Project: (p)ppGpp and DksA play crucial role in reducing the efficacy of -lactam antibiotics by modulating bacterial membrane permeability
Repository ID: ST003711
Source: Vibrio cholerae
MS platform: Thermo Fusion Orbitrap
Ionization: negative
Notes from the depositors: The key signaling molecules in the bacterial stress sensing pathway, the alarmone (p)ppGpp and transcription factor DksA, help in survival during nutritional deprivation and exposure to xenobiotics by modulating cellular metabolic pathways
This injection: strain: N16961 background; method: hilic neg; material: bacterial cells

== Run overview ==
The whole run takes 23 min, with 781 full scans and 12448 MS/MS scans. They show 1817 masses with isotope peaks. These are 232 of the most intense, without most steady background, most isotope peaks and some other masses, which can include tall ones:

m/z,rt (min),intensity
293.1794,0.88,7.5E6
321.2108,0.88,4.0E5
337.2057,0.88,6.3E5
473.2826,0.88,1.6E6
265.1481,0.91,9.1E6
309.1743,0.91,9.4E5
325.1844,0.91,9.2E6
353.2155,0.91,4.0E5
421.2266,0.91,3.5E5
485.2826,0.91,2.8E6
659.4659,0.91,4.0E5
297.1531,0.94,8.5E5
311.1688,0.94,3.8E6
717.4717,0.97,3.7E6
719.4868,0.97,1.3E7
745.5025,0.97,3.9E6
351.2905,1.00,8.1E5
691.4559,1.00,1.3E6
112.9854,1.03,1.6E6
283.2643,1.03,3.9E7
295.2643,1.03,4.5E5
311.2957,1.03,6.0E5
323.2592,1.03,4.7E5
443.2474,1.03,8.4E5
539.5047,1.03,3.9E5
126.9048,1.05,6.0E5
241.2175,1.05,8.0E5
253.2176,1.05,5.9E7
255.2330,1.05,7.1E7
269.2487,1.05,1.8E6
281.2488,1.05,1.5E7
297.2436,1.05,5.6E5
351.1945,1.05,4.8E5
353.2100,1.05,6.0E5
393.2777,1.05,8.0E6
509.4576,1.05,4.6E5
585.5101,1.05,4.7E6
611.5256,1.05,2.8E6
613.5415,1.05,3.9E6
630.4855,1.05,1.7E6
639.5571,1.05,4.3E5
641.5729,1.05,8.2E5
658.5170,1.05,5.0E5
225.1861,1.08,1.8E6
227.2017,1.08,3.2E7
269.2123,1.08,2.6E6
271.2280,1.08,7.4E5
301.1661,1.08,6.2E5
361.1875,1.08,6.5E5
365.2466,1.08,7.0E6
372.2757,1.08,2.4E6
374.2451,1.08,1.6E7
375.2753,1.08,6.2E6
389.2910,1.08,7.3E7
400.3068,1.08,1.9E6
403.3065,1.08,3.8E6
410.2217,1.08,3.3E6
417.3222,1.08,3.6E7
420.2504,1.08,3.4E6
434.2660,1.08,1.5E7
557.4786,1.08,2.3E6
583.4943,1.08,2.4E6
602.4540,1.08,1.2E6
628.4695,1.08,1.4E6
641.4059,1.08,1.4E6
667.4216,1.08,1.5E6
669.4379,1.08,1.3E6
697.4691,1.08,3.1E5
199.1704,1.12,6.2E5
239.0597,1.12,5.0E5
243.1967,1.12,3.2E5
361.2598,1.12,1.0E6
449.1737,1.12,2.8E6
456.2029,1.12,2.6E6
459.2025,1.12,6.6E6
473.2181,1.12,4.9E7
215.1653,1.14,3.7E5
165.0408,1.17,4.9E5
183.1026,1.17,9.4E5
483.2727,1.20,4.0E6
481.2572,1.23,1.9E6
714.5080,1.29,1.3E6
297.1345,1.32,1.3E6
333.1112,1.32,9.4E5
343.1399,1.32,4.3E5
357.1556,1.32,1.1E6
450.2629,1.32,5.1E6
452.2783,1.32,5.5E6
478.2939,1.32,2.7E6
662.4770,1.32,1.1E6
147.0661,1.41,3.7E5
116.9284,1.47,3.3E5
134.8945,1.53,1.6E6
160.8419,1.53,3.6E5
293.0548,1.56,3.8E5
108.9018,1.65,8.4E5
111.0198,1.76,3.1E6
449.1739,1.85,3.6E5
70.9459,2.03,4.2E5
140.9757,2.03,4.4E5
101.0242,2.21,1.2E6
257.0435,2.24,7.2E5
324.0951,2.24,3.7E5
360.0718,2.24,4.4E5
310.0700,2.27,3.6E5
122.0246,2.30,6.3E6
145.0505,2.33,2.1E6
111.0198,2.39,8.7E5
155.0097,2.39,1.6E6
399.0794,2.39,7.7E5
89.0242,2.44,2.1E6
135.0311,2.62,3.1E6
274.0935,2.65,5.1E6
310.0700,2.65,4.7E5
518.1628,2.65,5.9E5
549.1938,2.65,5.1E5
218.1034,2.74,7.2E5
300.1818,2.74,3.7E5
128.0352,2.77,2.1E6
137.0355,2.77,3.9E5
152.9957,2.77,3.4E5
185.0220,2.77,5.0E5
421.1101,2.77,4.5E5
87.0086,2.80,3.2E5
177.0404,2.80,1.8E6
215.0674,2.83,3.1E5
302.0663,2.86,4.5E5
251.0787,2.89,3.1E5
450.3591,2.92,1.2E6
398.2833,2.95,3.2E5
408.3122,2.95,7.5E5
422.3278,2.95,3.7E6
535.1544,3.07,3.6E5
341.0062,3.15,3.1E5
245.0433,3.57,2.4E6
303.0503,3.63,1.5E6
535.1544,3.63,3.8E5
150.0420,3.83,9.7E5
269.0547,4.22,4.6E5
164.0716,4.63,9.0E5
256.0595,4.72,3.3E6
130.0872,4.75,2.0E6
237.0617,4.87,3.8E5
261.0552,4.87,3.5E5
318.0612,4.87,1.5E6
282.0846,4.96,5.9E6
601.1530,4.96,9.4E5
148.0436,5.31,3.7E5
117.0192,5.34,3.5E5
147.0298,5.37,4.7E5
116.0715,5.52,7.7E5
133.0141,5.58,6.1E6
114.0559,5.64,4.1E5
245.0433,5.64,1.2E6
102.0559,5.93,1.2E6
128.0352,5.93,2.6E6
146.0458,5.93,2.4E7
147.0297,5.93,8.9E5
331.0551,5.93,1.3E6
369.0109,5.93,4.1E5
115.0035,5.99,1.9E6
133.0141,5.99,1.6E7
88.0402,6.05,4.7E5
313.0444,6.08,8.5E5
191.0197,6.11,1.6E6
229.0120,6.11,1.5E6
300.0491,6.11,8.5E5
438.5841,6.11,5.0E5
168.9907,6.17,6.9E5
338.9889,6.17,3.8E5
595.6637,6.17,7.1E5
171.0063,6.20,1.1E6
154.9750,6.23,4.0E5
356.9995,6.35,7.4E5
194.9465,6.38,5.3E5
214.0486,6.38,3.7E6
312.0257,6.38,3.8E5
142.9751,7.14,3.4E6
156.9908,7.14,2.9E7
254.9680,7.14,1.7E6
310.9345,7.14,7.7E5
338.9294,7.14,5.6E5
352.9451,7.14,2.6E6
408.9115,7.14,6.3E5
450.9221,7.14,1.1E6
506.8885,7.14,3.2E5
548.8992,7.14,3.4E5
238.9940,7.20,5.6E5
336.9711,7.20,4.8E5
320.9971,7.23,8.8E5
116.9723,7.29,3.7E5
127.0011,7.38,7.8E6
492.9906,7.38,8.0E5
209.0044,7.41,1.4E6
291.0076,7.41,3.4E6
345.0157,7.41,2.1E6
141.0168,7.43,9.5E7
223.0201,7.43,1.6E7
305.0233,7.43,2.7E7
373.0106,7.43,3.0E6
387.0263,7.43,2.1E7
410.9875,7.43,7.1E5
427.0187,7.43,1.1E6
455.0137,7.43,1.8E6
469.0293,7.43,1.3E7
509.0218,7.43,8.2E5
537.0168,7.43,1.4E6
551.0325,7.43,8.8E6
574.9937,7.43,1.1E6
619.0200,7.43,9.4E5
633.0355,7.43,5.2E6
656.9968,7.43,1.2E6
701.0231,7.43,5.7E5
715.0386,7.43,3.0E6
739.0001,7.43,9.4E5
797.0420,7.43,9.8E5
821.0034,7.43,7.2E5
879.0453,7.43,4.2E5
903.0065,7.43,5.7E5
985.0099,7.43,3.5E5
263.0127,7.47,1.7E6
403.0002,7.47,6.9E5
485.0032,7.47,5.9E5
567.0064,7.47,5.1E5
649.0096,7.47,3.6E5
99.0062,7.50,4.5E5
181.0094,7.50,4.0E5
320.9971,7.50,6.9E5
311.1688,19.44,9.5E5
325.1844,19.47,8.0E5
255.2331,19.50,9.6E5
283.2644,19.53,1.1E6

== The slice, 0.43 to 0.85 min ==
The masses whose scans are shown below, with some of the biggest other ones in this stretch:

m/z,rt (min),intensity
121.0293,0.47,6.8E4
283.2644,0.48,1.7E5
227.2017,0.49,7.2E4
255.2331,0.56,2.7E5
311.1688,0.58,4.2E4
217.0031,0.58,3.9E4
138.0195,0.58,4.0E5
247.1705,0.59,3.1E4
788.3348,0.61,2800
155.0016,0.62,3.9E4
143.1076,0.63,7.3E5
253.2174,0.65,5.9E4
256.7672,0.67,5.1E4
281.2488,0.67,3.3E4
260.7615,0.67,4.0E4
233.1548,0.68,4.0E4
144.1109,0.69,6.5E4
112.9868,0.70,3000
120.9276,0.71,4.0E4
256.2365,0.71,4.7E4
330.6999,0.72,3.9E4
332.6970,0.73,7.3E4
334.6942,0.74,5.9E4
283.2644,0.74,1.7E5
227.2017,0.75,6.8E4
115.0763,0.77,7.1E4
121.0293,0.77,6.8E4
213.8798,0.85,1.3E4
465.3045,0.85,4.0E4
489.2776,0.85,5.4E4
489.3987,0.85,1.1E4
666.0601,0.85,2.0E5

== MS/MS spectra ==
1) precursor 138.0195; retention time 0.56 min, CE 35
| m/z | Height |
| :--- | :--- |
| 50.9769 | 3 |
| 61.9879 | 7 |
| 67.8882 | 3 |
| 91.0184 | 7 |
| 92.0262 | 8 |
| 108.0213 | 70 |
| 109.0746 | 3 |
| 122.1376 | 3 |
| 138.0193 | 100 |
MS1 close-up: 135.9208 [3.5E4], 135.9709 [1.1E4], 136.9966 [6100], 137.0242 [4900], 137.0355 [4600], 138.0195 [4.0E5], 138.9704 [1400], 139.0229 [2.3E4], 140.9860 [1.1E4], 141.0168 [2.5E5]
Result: Ion C6H4NO3-, likely [M-H]- of C6H5NO3; structure open.

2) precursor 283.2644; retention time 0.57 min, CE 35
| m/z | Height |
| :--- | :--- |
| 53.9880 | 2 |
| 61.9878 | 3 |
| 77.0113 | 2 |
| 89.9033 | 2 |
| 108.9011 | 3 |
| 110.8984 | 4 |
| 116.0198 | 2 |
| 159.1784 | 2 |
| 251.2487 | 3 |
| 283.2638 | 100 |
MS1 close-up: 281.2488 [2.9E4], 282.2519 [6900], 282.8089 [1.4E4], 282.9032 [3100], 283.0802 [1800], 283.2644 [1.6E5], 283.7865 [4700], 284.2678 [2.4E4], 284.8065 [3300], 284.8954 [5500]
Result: Ion formula probably C18H35O2-.

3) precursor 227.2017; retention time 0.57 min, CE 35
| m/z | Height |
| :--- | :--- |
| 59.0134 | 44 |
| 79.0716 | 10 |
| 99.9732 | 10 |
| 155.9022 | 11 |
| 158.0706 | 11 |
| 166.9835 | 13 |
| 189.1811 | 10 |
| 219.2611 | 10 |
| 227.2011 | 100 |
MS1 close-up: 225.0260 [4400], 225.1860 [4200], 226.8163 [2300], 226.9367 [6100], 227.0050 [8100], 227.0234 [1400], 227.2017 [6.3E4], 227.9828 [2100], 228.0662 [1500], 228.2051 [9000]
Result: Composition C14H27O2-; not identified further.

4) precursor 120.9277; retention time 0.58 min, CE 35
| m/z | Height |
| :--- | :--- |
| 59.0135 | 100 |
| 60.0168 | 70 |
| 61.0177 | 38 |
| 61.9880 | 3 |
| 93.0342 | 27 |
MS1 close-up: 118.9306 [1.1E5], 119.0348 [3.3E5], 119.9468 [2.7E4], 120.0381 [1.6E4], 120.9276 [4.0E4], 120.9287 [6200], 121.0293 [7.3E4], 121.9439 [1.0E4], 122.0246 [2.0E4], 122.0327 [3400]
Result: Not annotated. The spectrum may be mixed.

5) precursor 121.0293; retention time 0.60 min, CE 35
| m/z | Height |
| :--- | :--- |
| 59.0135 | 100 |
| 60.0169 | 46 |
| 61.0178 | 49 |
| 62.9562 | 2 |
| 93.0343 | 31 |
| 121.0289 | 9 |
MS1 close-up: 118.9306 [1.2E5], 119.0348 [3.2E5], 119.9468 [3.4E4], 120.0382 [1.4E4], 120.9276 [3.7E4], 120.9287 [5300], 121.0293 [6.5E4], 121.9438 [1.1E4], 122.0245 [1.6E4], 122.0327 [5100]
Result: Ion C7H5O2-, likely [M-H]- of C7H6O2; structure open.

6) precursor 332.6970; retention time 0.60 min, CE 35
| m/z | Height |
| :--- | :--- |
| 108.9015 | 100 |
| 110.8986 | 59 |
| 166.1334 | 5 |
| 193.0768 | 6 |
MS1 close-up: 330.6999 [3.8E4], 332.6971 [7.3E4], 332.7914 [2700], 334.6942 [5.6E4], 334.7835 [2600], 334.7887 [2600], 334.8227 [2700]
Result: Likely inorganic or metal-containing ion. Confidence 0.65.

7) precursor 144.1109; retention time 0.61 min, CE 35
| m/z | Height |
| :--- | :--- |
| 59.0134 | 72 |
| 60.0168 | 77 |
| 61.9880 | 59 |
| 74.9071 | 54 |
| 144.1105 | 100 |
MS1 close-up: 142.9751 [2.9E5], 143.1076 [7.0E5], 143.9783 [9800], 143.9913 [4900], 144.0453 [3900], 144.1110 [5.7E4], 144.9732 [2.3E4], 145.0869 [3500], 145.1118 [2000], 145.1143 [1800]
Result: Ion formula probably C8H15O2-. What was isolated is the M+1 isotope of that ion.

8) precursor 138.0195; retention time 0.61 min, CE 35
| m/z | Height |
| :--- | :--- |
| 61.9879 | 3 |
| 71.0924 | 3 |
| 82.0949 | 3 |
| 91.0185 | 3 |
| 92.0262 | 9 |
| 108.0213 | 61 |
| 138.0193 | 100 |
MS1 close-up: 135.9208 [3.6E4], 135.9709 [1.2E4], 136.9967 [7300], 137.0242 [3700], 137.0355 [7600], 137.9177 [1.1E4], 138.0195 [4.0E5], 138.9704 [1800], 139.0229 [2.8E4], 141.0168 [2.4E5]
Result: Ion C6H4NO3-, likely [M-H]- of C6H5NO3; structure open.

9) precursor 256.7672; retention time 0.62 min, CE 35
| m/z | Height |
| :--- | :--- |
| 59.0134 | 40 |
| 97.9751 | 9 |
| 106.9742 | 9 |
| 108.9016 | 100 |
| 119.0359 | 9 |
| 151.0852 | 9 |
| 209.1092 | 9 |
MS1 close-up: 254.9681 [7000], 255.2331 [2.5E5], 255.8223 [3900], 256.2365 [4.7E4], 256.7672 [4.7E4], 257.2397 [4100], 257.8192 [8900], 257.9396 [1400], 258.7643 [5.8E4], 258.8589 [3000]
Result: Likely inorganic or metal-containing ion. This scan alone may not settle the call. Confidence 0.78. The spectrum may be mixed.

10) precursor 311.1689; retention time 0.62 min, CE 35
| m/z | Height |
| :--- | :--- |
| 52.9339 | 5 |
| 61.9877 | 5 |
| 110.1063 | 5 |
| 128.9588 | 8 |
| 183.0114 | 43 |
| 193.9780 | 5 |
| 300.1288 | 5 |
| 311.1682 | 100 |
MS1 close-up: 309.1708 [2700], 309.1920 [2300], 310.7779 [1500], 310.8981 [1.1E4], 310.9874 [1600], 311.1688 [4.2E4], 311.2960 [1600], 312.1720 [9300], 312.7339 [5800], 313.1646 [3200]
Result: Ion formula probably C17H27O3S-. Confidence 0.55.
Peaks:
  183.0114 = C8H7O3S-
  311.1682 = precursor

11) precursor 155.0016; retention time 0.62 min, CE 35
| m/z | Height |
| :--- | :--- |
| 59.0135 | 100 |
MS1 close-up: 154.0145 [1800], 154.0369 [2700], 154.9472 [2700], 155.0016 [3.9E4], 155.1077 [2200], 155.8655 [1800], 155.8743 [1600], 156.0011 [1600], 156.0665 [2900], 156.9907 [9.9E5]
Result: Candidate ion formulas, none certain: C3H7O5S- 0.27; C5H4N2O2P- 0.14.

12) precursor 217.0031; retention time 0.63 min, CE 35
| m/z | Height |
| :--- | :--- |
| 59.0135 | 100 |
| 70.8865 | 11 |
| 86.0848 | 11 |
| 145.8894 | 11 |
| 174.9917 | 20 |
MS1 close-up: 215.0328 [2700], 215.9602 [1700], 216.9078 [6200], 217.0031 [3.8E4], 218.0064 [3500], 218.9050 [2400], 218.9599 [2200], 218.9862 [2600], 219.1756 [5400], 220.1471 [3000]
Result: Losses from the precursor: C2H2O to 174.9917.

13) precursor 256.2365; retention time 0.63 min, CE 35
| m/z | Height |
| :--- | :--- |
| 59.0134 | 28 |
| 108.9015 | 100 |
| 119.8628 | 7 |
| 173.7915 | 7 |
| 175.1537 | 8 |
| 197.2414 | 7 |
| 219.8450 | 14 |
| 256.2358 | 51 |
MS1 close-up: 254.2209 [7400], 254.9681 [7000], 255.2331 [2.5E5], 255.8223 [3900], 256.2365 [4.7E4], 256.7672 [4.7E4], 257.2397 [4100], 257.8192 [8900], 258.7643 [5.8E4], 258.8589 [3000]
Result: Composition C16H31O2-; not identified further. What was isolated is the M+1 isotope of that ion. The spectrum may be mixed.

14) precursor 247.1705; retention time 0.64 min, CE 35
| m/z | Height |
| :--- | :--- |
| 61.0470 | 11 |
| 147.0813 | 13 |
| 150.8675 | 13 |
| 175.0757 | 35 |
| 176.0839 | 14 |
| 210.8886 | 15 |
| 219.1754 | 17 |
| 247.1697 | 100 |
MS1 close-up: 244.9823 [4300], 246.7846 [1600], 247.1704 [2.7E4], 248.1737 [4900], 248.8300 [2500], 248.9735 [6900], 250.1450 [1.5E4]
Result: Ion C16H23O2-, likely [M-H]- of C16H24O2; structure open. Confidence 0.80.
Ranked candidates for C16H24O2 [M-H]-:
  Cc1cc(C(C)(C)CC(C)(C)C)cc(C=O)c1O, p=22%
  Cc1cc(C=O)c(O)c(C(C)(C)CC(C)(C)C)c1, p=4%
  none of these, p=74%
Peaks:
  147.0813 = C10H11O-
  175.0757 = C11H11O2- loss of C5H12
  176.0839 = C11H12O2-•
  219.1754 = C15H23O- loss of CO
  247.1697 = precursor

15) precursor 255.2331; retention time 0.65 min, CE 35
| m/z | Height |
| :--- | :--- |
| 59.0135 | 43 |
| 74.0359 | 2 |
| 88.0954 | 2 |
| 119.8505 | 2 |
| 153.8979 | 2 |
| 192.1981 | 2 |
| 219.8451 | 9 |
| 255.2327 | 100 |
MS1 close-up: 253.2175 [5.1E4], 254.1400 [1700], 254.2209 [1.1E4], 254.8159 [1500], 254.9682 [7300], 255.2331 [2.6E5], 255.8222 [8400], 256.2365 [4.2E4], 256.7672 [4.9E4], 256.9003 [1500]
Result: Ion C16H31O2-, likely [M-H]- of C16H32O2; structure open. Confidence 0.72.
Ranked candidates for C16H32O2 [M-H]-:
  Tetradecyl acetate, CCCCCCCCCCCCCCOC(C)=O, p=9%
  tetradecan-2-yl acetate, CCCCCCCCCCCCC(C)OC(C)=O, p=4%
  none of these, p=87%
Peaks:
  59.0135 = C2H3O2-
  255.2327 = precursor

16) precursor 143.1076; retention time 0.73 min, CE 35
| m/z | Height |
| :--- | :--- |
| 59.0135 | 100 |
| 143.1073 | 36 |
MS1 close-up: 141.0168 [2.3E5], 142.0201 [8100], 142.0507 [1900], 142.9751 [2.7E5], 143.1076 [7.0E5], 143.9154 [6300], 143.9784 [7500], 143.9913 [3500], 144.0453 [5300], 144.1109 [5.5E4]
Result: Ion C8H15O2-, likely [M-H]- of C8H16O2; structure open. Confidence 0.75.
Ranked candidates for C8H16O2 [M-H]-:
  Hexyl acetate, CCCCCCOC(C)=O, p=25%
  none of these, p=75%
Peaks:
  59.0135 = C2H3O2- loss of C6H12
  143.1073 = precursor

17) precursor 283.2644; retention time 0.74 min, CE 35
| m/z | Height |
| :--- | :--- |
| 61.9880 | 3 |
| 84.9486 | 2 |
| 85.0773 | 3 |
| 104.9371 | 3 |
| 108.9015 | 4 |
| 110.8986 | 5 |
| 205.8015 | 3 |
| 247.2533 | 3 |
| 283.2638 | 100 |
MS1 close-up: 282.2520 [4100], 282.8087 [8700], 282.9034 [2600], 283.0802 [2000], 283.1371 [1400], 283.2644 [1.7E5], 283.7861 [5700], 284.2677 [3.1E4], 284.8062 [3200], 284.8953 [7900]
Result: Ion formula probably C18H35O2-.

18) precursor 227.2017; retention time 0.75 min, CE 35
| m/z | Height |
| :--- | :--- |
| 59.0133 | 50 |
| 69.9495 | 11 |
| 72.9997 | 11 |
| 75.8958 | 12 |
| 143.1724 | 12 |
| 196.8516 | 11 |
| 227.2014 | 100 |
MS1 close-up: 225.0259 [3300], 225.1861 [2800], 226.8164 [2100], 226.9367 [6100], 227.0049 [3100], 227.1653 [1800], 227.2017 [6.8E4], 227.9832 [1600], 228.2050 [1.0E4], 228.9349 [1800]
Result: Ion C14H27O2-, likely [M-H]- of C14H28O2; structure open.

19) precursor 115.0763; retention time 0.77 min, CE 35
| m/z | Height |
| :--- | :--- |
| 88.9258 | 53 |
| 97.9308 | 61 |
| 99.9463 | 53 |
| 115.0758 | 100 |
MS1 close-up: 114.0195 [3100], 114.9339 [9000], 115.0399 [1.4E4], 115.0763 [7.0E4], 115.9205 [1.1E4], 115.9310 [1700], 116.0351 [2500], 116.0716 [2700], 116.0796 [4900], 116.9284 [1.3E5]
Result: Ion formula probably C6H11O2-. This scan alone may not settle the call. Much of the strong signal is not assigned to this ion.

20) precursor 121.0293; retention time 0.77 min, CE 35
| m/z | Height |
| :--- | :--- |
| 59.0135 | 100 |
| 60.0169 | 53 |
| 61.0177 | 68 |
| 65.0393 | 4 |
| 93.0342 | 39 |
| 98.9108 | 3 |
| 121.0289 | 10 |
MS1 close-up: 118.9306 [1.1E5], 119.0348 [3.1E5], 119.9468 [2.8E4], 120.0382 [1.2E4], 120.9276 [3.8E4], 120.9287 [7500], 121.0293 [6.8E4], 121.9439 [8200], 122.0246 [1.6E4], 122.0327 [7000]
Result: Ion C7H5O2-, likely [M-H]- of C7H6O2; structure open.

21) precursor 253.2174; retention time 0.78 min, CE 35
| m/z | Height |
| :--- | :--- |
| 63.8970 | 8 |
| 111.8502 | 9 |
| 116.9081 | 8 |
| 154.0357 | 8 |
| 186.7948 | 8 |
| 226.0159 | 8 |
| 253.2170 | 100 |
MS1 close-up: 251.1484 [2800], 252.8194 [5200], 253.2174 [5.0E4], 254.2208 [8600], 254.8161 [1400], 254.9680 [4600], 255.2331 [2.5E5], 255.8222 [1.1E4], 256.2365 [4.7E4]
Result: Ion formula probably C16H29O2-.

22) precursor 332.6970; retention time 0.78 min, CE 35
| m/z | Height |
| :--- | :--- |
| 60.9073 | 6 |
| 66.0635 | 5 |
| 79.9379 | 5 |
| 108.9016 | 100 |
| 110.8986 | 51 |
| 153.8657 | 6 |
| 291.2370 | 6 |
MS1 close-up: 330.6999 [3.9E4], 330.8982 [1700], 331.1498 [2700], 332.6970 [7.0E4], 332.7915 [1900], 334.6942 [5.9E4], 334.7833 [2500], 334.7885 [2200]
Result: Likely inorganic or metal-containing ion. Confidence 0.65.

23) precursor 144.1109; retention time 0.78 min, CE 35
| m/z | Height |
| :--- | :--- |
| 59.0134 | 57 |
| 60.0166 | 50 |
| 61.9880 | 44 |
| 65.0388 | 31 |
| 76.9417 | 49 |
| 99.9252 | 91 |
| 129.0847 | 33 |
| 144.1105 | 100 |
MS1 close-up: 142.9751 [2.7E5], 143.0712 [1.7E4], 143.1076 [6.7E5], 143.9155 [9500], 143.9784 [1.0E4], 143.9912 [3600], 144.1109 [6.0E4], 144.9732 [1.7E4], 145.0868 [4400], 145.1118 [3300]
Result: Ion formula probably C8H15O2-. What was isolated is the M+1 isotope of that ion.

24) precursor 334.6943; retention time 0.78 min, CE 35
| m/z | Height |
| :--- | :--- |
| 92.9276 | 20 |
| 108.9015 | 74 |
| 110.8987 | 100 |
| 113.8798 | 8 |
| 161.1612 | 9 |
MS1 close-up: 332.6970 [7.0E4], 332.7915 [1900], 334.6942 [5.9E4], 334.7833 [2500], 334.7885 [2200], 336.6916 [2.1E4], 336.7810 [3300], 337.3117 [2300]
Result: Likely inorganic or metal-containing ion. Confidence 0.80.

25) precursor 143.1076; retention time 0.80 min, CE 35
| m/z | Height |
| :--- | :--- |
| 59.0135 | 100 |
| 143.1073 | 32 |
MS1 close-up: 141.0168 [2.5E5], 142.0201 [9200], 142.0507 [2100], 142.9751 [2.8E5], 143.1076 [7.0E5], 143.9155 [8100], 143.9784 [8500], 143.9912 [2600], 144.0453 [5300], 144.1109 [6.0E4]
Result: Ion C8H15O2-, likely [M-H]- of C8H16O2; structure open. This scan alone may not settle the call. Confidence 0.71.
Ranked candidates for C8H16O2 [M-H]-:
  Hexyl acetate, CCCCCCOC(C)=O, p=22%
  none of these, p=78%
Peaks:
  59.0135 = C2H3O2- loss of C6H12
  143.1073 = precursor

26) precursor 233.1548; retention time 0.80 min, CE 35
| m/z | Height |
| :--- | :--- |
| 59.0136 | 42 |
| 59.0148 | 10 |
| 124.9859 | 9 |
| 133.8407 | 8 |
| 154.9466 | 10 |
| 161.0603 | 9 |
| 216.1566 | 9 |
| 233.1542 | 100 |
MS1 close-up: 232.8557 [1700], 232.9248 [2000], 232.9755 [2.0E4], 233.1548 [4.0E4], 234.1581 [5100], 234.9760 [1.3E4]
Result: Composition C15H21O2-; not identified further. This scan alone may not settle the call. Confidence 0.97.
Peaks:
  59.0136 = C2H3O2-
  161.0603 = C10H9O2- loss of C5H12
  233.1542 = precursor

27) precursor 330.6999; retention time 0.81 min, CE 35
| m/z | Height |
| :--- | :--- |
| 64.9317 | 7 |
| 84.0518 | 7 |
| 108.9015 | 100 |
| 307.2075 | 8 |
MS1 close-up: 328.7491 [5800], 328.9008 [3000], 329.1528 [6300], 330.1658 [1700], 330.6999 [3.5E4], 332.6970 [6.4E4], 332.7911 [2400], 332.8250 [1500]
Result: Likely inorganic or metal-containing ion. Confidence 0.65.

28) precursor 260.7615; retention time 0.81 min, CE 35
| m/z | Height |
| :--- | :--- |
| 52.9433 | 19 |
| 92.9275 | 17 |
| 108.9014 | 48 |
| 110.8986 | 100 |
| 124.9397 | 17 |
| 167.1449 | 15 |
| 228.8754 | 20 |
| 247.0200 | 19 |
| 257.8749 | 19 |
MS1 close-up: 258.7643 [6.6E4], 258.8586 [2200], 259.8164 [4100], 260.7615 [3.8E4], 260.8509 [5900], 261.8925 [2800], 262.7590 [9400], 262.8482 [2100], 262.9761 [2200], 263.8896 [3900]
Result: Likely inorganic or metal-containing ion. This scan alone may not settle the call. Confidence 0.78.

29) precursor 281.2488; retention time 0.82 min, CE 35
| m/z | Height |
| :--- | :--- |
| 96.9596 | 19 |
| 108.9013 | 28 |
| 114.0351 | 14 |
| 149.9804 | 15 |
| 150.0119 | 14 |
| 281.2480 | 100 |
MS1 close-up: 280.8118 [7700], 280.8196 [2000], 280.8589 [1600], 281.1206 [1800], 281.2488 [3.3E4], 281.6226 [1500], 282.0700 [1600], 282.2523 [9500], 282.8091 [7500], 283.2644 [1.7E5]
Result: Ion formula probably C18H33O2-. This scan alone may not settle the call.

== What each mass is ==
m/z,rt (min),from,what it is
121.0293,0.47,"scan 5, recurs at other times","probably C7H6O2 [M-H]- (perhaps background, or a peak's tail)"
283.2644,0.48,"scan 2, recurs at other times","tentatively C18H35O2- (perhaps background, or a peak's tail)"
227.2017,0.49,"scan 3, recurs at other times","probably C14H27O2- (perhaps background, or a peak's tail)"
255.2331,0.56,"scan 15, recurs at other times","probably C16H32O2 [M-H]- (perhaps background, or a peak's tail)"
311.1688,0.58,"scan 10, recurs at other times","tentatively C17H27O3S- (perhaps background, or a peak's tail)"
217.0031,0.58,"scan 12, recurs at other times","not assigned (perhaps background, or a peak's tail)"
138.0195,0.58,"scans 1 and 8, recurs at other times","probably C6H5NO3 [M-H]- (perhaps background, or a peak's tail)"
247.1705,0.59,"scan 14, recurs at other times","probably C16H24O2 [M-H]- (perhaps background, or a peak's tail)"
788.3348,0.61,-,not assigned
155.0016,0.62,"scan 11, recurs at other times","not assigned (perhaps background, or a peak's tail)"
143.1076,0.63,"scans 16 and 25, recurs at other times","probably C8H16O2 [M-H]- (perhaps background, or a peak's tail)"
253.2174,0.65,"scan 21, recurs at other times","tentatively C16H29O2- (perhaps background, or a peak's tail)"
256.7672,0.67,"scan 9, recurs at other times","probably an inorganic or metal-containing ion (perhaps background, or a peak's tail)"
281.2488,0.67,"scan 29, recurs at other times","tentatively C18H33O2- (perhaps background, or a peak's tail)"
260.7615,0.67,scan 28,probably an inorganic or metal-containing ion
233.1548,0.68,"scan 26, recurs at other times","probably C15H21O2- (perhaps background, or a peak's tail)"
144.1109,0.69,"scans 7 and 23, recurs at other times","perhaps an isotope peak of C8H15O2- (perhaps background, or a peak's tail)"
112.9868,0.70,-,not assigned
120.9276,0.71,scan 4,not assigned
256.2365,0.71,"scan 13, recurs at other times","perhaps an isotope peak of C16H31O2- (perhaps background, or a peak's tail)"
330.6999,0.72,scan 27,probably an inorganic or metal-containing ion
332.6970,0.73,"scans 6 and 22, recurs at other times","probably an inorganic or metal-containing ion (perhaps background, or a peak's tail)"
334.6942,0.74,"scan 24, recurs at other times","probably an inorganic or metal-containing ion (perhaps background, or a peak's tail)"
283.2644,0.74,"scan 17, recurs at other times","tentatively C18H35O2- (perhaps background, or a peak's tail)"
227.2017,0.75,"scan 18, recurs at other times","probably C14H28O2 [M-H]- (perhaps background, or a peak's tail)"
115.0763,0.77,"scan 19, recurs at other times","tentatively C6H11O2- (the spectrum may be mixed) (perhaps background, or a peak's tail)"
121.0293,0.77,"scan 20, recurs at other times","probably C7H6O2 [M-H]- (perhaps background, or a peak's tail)"
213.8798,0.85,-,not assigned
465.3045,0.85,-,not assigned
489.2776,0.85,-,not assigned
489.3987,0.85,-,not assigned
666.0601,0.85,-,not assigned